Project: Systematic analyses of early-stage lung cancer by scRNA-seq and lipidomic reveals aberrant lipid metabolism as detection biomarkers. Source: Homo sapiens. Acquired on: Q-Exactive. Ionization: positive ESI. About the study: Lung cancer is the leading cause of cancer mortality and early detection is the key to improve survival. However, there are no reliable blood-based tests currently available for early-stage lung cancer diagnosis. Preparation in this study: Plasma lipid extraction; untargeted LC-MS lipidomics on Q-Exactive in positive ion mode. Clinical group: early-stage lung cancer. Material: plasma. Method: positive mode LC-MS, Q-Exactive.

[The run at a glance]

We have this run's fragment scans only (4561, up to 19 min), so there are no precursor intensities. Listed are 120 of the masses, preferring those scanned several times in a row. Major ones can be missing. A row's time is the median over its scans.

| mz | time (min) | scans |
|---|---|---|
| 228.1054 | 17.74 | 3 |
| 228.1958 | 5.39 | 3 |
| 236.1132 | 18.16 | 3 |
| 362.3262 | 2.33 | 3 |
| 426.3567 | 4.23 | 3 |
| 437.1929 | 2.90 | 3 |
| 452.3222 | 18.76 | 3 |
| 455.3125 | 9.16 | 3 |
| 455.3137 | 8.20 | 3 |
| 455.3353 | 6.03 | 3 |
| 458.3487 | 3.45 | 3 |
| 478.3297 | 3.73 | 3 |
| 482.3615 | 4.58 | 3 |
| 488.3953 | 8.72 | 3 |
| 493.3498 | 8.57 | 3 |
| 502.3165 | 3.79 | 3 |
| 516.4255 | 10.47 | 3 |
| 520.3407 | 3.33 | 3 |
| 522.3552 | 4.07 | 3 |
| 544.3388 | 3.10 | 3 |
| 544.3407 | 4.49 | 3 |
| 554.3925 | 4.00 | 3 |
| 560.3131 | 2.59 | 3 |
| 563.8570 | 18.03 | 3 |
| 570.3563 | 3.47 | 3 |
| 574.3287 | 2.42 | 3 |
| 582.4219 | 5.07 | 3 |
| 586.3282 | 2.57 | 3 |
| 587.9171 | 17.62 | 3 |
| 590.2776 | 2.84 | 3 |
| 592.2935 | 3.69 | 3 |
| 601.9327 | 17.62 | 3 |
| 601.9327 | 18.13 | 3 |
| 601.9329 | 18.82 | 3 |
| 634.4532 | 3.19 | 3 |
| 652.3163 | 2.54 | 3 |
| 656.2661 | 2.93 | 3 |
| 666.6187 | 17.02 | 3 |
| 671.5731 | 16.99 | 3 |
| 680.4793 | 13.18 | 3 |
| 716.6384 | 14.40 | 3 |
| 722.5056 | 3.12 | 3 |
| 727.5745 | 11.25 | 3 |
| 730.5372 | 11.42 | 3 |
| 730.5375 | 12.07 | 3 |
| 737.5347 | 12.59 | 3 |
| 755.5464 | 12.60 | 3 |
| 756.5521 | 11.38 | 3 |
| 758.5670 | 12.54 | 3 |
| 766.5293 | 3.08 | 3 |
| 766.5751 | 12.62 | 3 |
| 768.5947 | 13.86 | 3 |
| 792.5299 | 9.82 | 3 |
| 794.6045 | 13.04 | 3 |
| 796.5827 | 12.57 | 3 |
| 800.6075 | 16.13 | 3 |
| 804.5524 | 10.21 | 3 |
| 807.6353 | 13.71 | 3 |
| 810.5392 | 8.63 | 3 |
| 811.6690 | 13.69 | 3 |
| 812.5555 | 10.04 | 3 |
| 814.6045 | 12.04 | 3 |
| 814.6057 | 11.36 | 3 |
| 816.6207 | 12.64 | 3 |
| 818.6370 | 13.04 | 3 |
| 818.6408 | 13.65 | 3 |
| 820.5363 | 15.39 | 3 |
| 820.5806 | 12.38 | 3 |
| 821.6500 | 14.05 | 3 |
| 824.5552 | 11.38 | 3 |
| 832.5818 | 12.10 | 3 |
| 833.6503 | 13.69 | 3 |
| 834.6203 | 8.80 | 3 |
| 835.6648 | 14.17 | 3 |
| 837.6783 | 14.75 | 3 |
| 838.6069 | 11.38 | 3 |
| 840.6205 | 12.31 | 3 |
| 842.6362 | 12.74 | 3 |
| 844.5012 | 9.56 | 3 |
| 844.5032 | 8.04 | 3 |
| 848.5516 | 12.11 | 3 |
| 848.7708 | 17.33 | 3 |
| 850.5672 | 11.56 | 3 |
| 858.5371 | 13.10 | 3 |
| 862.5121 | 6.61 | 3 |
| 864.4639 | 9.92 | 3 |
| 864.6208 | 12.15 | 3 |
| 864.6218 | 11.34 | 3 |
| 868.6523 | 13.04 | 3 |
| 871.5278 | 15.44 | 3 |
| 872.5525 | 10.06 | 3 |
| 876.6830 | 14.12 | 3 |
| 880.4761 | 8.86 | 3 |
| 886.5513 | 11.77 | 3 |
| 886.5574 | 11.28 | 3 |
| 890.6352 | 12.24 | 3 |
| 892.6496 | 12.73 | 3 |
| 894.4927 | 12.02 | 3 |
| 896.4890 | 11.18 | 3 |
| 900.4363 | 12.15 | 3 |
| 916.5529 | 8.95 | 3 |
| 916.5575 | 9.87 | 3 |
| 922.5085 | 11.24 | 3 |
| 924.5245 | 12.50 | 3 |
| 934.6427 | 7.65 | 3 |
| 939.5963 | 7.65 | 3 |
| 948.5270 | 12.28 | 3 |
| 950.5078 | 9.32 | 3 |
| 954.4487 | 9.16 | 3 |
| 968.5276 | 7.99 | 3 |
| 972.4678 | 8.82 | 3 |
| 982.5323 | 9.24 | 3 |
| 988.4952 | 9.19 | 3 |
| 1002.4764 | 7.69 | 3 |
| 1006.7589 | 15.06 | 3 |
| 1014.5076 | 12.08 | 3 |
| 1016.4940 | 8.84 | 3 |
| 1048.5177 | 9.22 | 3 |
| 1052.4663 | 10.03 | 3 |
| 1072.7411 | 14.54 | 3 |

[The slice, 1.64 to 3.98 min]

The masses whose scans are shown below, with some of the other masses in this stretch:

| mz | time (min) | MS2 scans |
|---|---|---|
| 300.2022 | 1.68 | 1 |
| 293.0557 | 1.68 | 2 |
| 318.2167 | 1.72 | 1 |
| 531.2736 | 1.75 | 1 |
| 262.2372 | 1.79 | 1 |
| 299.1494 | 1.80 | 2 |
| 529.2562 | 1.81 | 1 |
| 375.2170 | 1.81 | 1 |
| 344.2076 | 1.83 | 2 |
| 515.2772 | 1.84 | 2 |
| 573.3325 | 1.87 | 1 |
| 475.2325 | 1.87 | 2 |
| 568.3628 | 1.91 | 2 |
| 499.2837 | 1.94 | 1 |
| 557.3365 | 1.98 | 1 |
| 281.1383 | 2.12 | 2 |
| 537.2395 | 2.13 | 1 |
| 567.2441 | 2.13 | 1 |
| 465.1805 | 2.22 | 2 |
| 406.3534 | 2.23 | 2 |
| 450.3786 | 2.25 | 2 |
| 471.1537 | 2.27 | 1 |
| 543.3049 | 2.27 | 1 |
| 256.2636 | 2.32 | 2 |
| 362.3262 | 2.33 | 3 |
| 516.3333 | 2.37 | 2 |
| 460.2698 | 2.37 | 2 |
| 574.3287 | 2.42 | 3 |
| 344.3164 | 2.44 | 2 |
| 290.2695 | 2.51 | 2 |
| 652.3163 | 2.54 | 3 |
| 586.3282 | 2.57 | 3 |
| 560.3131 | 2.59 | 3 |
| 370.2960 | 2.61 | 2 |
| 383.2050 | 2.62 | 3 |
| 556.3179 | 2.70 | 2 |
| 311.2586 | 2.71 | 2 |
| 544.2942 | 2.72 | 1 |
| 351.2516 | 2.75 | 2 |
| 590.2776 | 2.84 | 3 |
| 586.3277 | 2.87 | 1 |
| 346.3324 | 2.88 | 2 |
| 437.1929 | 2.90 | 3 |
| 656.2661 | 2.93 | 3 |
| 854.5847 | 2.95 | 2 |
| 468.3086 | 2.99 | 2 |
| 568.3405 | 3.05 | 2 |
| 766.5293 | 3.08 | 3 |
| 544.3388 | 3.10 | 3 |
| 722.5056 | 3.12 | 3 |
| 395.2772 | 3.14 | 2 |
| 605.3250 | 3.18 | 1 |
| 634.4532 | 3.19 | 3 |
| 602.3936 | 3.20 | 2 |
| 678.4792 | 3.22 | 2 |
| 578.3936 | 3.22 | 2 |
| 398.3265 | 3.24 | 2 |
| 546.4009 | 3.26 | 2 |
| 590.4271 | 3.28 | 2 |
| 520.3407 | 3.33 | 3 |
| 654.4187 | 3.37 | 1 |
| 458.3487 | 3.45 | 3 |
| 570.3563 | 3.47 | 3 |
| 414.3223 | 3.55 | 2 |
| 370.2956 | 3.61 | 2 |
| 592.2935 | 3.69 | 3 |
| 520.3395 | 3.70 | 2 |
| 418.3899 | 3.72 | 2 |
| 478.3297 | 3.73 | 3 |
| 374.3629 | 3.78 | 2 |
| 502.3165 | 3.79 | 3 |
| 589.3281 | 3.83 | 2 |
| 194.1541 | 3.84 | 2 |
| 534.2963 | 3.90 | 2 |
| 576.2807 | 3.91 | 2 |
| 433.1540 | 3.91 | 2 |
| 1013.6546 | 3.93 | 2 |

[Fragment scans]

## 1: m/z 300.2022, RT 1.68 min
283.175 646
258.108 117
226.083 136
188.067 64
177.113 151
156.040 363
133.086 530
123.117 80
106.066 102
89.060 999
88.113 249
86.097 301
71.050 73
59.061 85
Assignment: Composition C12H30NO7+; not identified further. A better scan would help confirm this. Confidence 0.97.
Annotated peaks: 71.050 C4H7O+; 89.060 C4H9O2+; 123.117 C9H15+; 133.086 C6H13O3+; 283.175 C12H27O7+ loss of NH3

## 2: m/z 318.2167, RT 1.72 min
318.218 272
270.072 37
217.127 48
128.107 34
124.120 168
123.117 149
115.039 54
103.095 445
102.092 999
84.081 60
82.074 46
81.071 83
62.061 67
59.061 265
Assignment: Small ions: 123.117 C9H15+, 115.039 C5H7O3+, 84.081 C5H10N+, 81.071 C6H9+, 62.061 C2H8NO+, 59.061 C2H7N2+.

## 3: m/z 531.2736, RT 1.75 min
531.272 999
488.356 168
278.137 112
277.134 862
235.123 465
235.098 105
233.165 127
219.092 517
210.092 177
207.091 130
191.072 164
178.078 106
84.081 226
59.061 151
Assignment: Small ions: 84.081 C5H10N+, 59.061 C2H7N2+.

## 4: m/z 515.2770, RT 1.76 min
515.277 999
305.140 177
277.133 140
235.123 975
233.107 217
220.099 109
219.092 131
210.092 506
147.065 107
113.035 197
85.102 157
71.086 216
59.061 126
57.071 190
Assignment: Small ions: 85.102 C6H13+, 71.086 C5H11+, 59.061 C2H7N2+, 57.071 C4H9+. Candidate ion formulas, none certain: C28H39N2O7+ 0.21.

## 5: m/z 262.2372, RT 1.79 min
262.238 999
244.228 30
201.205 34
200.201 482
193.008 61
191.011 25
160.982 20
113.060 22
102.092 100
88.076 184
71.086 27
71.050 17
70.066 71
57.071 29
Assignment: [M+H]+ of C14H31NO3; best candidate, uncertain: 2-[2-(2-hydroxyethoxy)ethyl-octylamino]ethanol, CCCCCCCCN(CCO)CCOCCO. Confidence 0.69.
Structure candidates for C14H31NO3 [M+H]+, most likely first: 2-[2-(2-hydroxyethoxy)ethyl-octylamino]ethanol, CCCCCCCCN(CCO)CCOCCO: 0.69; other: 0.31
Annotated peaks: 57.071 C4H9+; 70.066 C4H8N+; 71.086 C5H11+ loss of C9H21NO3; 88.076 C4H10NO+ loss of C10H22O2; 102.092 C5H12NO+ loss of C9H20O2; 113.060 C6H9O2+; 200.201 C12H26NO+ loss of C2H6O2; 244.228 C14H30NO2+ loss of H2O; 262.238 C14H32NO3+ precursor

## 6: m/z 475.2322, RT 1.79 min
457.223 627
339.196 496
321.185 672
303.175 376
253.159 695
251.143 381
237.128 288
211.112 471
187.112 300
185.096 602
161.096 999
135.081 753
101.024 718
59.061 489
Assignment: [M+H]+, C26H34O8, CC1CC2C(C(O)CC3(C)C2CCC3(O)C(=O)COC(=O)CCC(=O)O)C2(C)C=CC(=O)C=C12, Methylprednisolone hemisuccinate [level 2] The isomer CC1=C2CC(=O)C=CC2(C)C2C(O)CC3(C)C(CCC3(O)C(=O)COC(=O)CCC(=O)O)C2C1 fits about as well.
Annotated peaks: 101.024 C4H5O3+; 135.081 C9H11O+; 161.096 C11H13O+; 185.096 C13H13O+; 187.112 C13H15O+; 211.112 C15H15O+; 237.128 C17H17O+; 251.143 C18H19O+; 253.159 C18H21O+; 321.185 C22H25O2+ loss of C4H10O6; 339.196 C22H27O3+ loss of C4H8O5; 457.223 C26H33O7+ loss of H2O

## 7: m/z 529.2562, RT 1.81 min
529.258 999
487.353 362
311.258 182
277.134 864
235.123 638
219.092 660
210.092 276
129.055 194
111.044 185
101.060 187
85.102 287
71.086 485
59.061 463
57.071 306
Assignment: Small ions: 85.102 C6H13+, 71.086 C5H11+, 59.061 C2H7N2+, 57.071 C4H9+.

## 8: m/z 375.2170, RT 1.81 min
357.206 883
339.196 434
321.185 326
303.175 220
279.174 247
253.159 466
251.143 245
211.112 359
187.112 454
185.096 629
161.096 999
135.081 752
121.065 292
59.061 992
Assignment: methylprednisolone, C22H30O5, [M+H]+, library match (level 2). SMILES CC1CC2C(C(O)CC3(C)C2CCC3(O)C(=O)CO)C2(C)C=CC(=O)C=C12 Could also be CC1=C2CC(=O)C=CC2(C)C2C(O)CC3(C)C(CCC3(O)C(=O)CO)C2C1.
Annotated peaks: 121.065 C8H9O+; 135.081 C9H11O+; 161.096 C11H13O+; 185.096 C13H13O+ loss of C9H18O4; 187.112 C13H15O+ loss of C9H16O4; 211.112 C15H15O+ loss of C7H16O4; 253.159 C18H21O+ loss of C4H10O4; 279.174 C20H23O+; 303.175 C22H23O+; 321.185 C22H25O2+ loss of 3 H2O; 339.196 C22H27O3+ loss of 2 H2O; 357.206 C22H29O4+ loss of H2O

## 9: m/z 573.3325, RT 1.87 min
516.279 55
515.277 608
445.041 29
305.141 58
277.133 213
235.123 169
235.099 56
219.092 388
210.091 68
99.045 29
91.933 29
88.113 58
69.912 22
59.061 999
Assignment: Small ions: 88.113 C5H14N+, 59.061 C2H7N2+.

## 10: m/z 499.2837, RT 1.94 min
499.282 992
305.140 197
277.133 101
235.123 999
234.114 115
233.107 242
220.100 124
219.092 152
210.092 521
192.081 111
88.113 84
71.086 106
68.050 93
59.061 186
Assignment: Tentative composition C29H35N6O2+. Confidence 0.53.
Annotated peaks: 59.061 C2H7N2+; 68.050 C4H6N+; 71.086 C5H11+; 88.113 C5H14N+; 192.081 C14H10N+; 210.092 C14H12NO+; 219.092 C15H11N2+; 233.107 C16H13N2+; 235.123 C16H15N2+; 305.140 C18H17N4O+ loss of C11H18N2O; 499.282 C29H35N6O2+ precursor

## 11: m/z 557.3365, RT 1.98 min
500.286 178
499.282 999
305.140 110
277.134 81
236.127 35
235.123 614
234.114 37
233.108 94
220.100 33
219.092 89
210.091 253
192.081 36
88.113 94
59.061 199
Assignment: Small ions: 88.113 C5H14N+, 59.061 C2H7N2+.

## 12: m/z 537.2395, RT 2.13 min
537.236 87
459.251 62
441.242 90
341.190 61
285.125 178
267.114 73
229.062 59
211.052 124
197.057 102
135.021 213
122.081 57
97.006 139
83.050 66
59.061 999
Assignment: Small ions: 122.081 C4H12NO3+, 59.061 C2H7N2+.

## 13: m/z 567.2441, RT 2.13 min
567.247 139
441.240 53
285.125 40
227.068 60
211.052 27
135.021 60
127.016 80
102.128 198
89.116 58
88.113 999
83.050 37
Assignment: Small ions: 102.128 C6H16N+, 88.113 C5H14N+.

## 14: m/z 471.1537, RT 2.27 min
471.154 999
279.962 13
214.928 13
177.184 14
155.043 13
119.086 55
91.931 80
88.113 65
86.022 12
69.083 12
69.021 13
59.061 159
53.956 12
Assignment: Tentative composition C24H29ClNaO6+. This ion alone may not settle the call.

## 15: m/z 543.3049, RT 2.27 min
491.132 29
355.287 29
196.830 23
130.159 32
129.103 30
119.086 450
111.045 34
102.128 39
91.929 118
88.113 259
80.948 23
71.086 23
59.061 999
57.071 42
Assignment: Small ions: 119.086 C9H11+, 88.113 C5H14N+, 59.061 C2H7N2+.

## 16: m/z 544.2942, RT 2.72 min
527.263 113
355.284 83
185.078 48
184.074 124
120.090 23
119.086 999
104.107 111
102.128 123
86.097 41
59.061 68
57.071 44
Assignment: Small ions: 119.086 C9H11+, 104.107 C5H14NO+, 102.128 C6H16N+, 59.061 C2H7N2+.

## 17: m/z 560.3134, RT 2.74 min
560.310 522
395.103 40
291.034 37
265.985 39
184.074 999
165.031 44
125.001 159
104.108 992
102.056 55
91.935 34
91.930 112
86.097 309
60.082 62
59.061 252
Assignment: Small ions: 104.108 C5H14NO+, 102.056 C4H8NO2+, 86.097 C5H12N+, 60.082 C3H10N+, 59.061 C2H7N2+.

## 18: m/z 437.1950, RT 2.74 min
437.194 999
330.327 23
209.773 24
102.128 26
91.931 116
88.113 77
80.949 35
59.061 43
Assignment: Small ions: 102.128 C6H16N+, 88.113 C5H14N+, 59.061 C2H7N2+.

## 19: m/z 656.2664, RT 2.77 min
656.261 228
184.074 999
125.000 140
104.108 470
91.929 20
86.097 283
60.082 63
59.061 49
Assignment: Small ions: 104.108 C5H14NO+, 86.097 C5H12N+, 60.082 C3H10N+.

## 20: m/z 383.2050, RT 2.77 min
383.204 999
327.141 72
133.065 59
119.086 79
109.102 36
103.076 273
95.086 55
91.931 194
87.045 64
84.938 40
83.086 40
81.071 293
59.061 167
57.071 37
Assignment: Tentative composition C18H32NaO7+. This spectrum alone may not be enough to confirm it. Confidence 0.62.
Structure candidates for C18H32O7 [M+Na]+, most likely first: Tributyl citrate, CCCCOC(=O)CC(O)(CC(=O)OCCCC)C(=O)OCCCC: 0.43; other: 0.57
Annotated peaks: 57.071 C4H9+; 81.071 C6H9+; 83.086 C6H11+; 87.045 C4H7O2+; 95.086 C7H11+; 103.076 C5H11O2+; 109.102 C8H13+; 119.086 C9H11+; 133.065 C9H9O+; 327.141 C14H24NaO7+ loss of C4H8; 383.204 C18H32NaO7+ precursor

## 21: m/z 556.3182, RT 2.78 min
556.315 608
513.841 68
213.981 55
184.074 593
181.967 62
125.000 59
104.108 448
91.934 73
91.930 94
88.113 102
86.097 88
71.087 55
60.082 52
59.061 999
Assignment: Small ions: 104.108 C5H14NO+, 88.113 C5H14N+, 86.097 C5H12N+, 71.087 C5H11+, 60.082 C3H10N+, 59.061 C2H7N2+.

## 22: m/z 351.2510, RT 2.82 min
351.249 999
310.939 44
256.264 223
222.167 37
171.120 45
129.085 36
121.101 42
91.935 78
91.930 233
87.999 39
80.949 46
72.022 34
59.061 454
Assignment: Tentative composition C19H36NaO4+. This ion alone may not settle the call.

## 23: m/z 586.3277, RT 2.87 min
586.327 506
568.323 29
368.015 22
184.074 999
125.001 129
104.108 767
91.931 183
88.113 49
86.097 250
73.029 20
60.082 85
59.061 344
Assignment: Small ions: 104.108 C5H14NO+, 86.097 C5H12N+, 60.082 C3H10N+, 59.061 C2H7N2+.

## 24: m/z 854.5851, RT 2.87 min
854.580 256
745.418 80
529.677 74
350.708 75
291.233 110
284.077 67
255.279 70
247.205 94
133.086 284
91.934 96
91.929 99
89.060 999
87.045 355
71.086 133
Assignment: [M+NH4]+ of C43H80O15; best candidate, uncertain: CCCCCCCCCc1ccc(OCCOCCOCCOCCOCCOCCOCCOCCOCCOCCOCCOCCOCCOCCO)cc1. Confidence 0.55.
Structure candidates for C43H80O15 [M+NH4]+, most likely first: CCCCCCCCCc1ccc(OCCOCCOCCOCCOCCOCCOCCOCCOCCOCCOCCOCCOCCOCCO)cc1: 0.55; CCC(C)CCC(CC)c1ccc(OCCOCCOCCOCCOCCOCCOCCOCCOCCOCCOCCOCCOCCOCCO)cc1: 0.03; CCCCCCC(C)(C)c1ccc(OCCOCCOCCOCCOCCOCCOCCOCCOCCOCCOCCOCCOCCOCCO)cc1: 0.03; other: 0.39
Annotated peaks: 71.086 C5H11+; 87.045 C4H7O2+; 89.060 C4H9O2+; 133.086 C6H13O3+; 247.205 C17H27O+; 284.077 C12H14NO7+; 291.233 C19H31O2+; 854.580 C43H84NO15+ precursor

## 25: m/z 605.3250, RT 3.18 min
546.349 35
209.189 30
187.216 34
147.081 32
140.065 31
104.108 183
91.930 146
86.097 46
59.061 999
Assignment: Small ions: 104.108 C5H14NO+, 59.061 C2H7N2+.

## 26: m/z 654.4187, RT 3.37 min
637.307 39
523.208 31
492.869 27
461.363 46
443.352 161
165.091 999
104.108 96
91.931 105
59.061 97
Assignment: Small ions: 104.108 C5H14NO+, 59.061 C2H7N2+.

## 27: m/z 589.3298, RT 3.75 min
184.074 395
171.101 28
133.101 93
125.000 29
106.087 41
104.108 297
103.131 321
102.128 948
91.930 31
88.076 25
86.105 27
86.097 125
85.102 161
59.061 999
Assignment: Small ions: 133.101 C10H13+, 104.108 C5H14NO+, 102.128 C6H16N+, 86.097 C5H12N+, 85.102 C6H13+, 59.061 C2H7N2+.

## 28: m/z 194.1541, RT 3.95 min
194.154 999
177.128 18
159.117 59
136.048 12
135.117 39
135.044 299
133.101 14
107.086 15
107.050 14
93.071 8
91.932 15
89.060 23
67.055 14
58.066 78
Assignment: Ion C12H20NO+, likely [M+H]+ of C12H19NO; structure open.

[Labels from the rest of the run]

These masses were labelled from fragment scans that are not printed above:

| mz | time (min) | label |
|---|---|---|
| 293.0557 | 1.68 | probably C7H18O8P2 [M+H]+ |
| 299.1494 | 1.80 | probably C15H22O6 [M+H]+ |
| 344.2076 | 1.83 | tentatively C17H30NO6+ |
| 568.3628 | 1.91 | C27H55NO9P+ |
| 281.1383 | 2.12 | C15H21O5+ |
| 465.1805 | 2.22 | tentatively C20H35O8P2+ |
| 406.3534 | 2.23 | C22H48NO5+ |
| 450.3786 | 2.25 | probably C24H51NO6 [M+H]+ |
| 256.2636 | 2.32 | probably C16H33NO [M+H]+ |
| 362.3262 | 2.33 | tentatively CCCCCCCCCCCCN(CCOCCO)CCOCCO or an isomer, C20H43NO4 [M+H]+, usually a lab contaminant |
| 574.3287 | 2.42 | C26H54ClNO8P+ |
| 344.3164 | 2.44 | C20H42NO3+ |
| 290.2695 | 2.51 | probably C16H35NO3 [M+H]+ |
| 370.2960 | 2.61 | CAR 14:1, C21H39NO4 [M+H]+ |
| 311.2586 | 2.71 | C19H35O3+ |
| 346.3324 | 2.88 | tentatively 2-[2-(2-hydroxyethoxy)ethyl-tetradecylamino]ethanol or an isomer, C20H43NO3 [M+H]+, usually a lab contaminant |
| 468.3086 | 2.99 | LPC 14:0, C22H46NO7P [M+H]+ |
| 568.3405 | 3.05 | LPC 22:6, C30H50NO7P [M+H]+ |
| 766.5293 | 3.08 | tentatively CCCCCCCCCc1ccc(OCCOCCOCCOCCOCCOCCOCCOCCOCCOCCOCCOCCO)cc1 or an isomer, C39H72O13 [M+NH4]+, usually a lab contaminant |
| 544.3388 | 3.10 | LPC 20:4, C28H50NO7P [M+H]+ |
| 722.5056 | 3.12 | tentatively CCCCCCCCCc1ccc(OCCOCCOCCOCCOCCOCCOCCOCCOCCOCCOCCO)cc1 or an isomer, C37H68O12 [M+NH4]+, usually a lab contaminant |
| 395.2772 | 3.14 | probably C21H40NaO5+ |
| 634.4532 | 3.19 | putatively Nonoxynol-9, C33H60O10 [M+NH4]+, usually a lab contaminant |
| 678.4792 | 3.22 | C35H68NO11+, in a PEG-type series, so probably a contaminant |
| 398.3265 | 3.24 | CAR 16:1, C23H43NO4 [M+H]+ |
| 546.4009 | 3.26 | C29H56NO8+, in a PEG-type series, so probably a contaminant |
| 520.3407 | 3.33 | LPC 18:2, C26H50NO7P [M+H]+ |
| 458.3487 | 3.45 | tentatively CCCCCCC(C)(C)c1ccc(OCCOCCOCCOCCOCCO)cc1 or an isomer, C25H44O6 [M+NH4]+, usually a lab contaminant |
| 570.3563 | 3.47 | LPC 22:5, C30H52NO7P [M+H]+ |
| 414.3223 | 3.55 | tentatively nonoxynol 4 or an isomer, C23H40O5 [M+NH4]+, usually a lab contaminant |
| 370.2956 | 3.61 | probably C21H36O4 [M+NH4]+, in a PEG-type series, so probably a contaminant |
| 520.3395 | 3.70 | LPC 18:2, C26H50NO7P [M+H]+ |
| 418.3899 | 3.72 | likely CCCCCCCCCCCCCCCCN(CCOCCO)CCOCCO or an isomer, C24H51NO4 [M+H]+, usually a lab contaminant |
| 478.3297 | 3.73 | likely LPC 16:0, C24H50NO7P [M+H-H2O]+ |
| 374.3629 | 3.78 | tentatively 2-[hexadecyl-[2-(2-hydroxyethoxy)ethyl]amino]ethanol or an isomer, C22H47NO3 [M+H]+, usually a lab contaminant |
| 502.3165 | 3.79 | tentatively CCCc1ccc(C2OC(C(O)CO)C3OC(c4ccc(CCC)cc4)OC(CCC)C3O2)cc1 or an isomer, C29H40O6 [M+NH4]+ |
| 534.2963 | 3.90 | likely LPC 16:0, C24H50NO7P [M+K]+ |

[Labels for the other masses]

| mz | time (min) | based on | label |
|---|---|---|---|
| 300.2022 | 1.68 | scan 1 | probably C12H30NO7+ |
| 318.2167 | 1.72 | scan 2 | unknown |
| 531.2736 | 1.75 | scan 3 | unknown |
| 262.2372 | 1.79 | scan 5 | tentatively 2-[2-(2-hydroxyethoxy)ethyl-octylamino]ethanol, C14H31NO3 [M+H]+, usually a lab contaminant |
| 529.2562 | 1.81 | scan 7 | unknown |
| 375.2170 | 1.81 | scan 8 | putatively methylprednisolone or an isomer, C22H30O5 [M+H]+ |
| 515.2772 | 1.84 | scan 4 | unknown |
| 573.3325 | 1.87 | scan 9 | unknown |
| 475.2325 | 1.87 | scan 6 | putatively Methylprednisolone hemisuccinate or an isomer, C26H34O8 [M+H]+ |
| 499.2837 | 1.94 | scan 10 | tentatively C29H35N6O2+ |
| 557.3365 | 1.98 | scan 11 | unknown |
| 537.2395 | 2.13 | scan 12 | unknown |
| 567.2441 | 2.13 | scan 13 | unknown |
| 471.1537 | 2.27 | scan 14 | tentatively C24H29ClNaO6+ |
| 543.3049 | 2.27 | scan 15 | unknown |
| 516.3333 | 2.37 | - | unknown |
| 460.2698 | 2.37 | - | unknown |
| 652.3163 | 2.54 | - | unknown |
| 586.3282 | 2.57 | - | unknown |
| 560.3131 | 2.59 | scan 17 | unknown |
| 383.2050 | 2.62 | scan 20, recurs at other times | tentatively C18H32NaO7+ (perhaps background, or a peak's tail) |
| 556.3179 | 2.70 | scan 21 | unknown |
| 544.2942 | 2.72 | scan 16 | unknown |
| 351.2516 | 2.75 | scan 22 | tentatively C19H36NaO4+ |
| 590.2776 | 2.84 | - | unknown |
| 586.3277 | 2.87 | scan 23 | unknown |
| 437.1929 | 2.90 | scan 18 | unknown |
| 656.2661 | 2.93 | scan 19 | unknown |
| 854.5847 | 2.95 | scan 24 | tentatively CCCCCCCCCc1ccc(OCCOCCOCCOCCOCCOCCOCCOCCOCCOCCOCCOCCOCCOCCO)cc1, C43H80O15 [M+NH4]+, usually a lab contaminant |
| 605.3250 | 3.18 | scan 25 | unknown |
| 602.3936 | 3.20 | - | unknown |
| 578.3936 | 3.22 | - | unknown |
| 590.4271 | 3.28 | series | likely a PEG-type polymer or detergent, in a series with steps of C2H4O |
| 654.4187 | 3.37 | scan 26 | unknown |
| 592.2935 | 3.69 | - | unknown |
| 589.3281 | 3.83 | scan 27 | unknown |
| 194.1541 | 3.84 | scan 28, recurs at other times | probably C12H19NO [M+H]+ (perhaps background, or a peak's tail) |
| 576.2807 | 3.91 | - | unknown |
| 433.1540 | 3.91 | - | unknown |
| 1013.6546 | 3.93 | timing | probably [2M+Na]+ of the molecule that gives 534.2963 (likely LPC 16:0) |

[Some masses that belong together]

- At 3.90 min, 2 masses probably come from one molecule, likely LPC 16:0 (C24H50NO7P): 534.2963 [M+K]+ and 1013.6546 [2M+Na]+.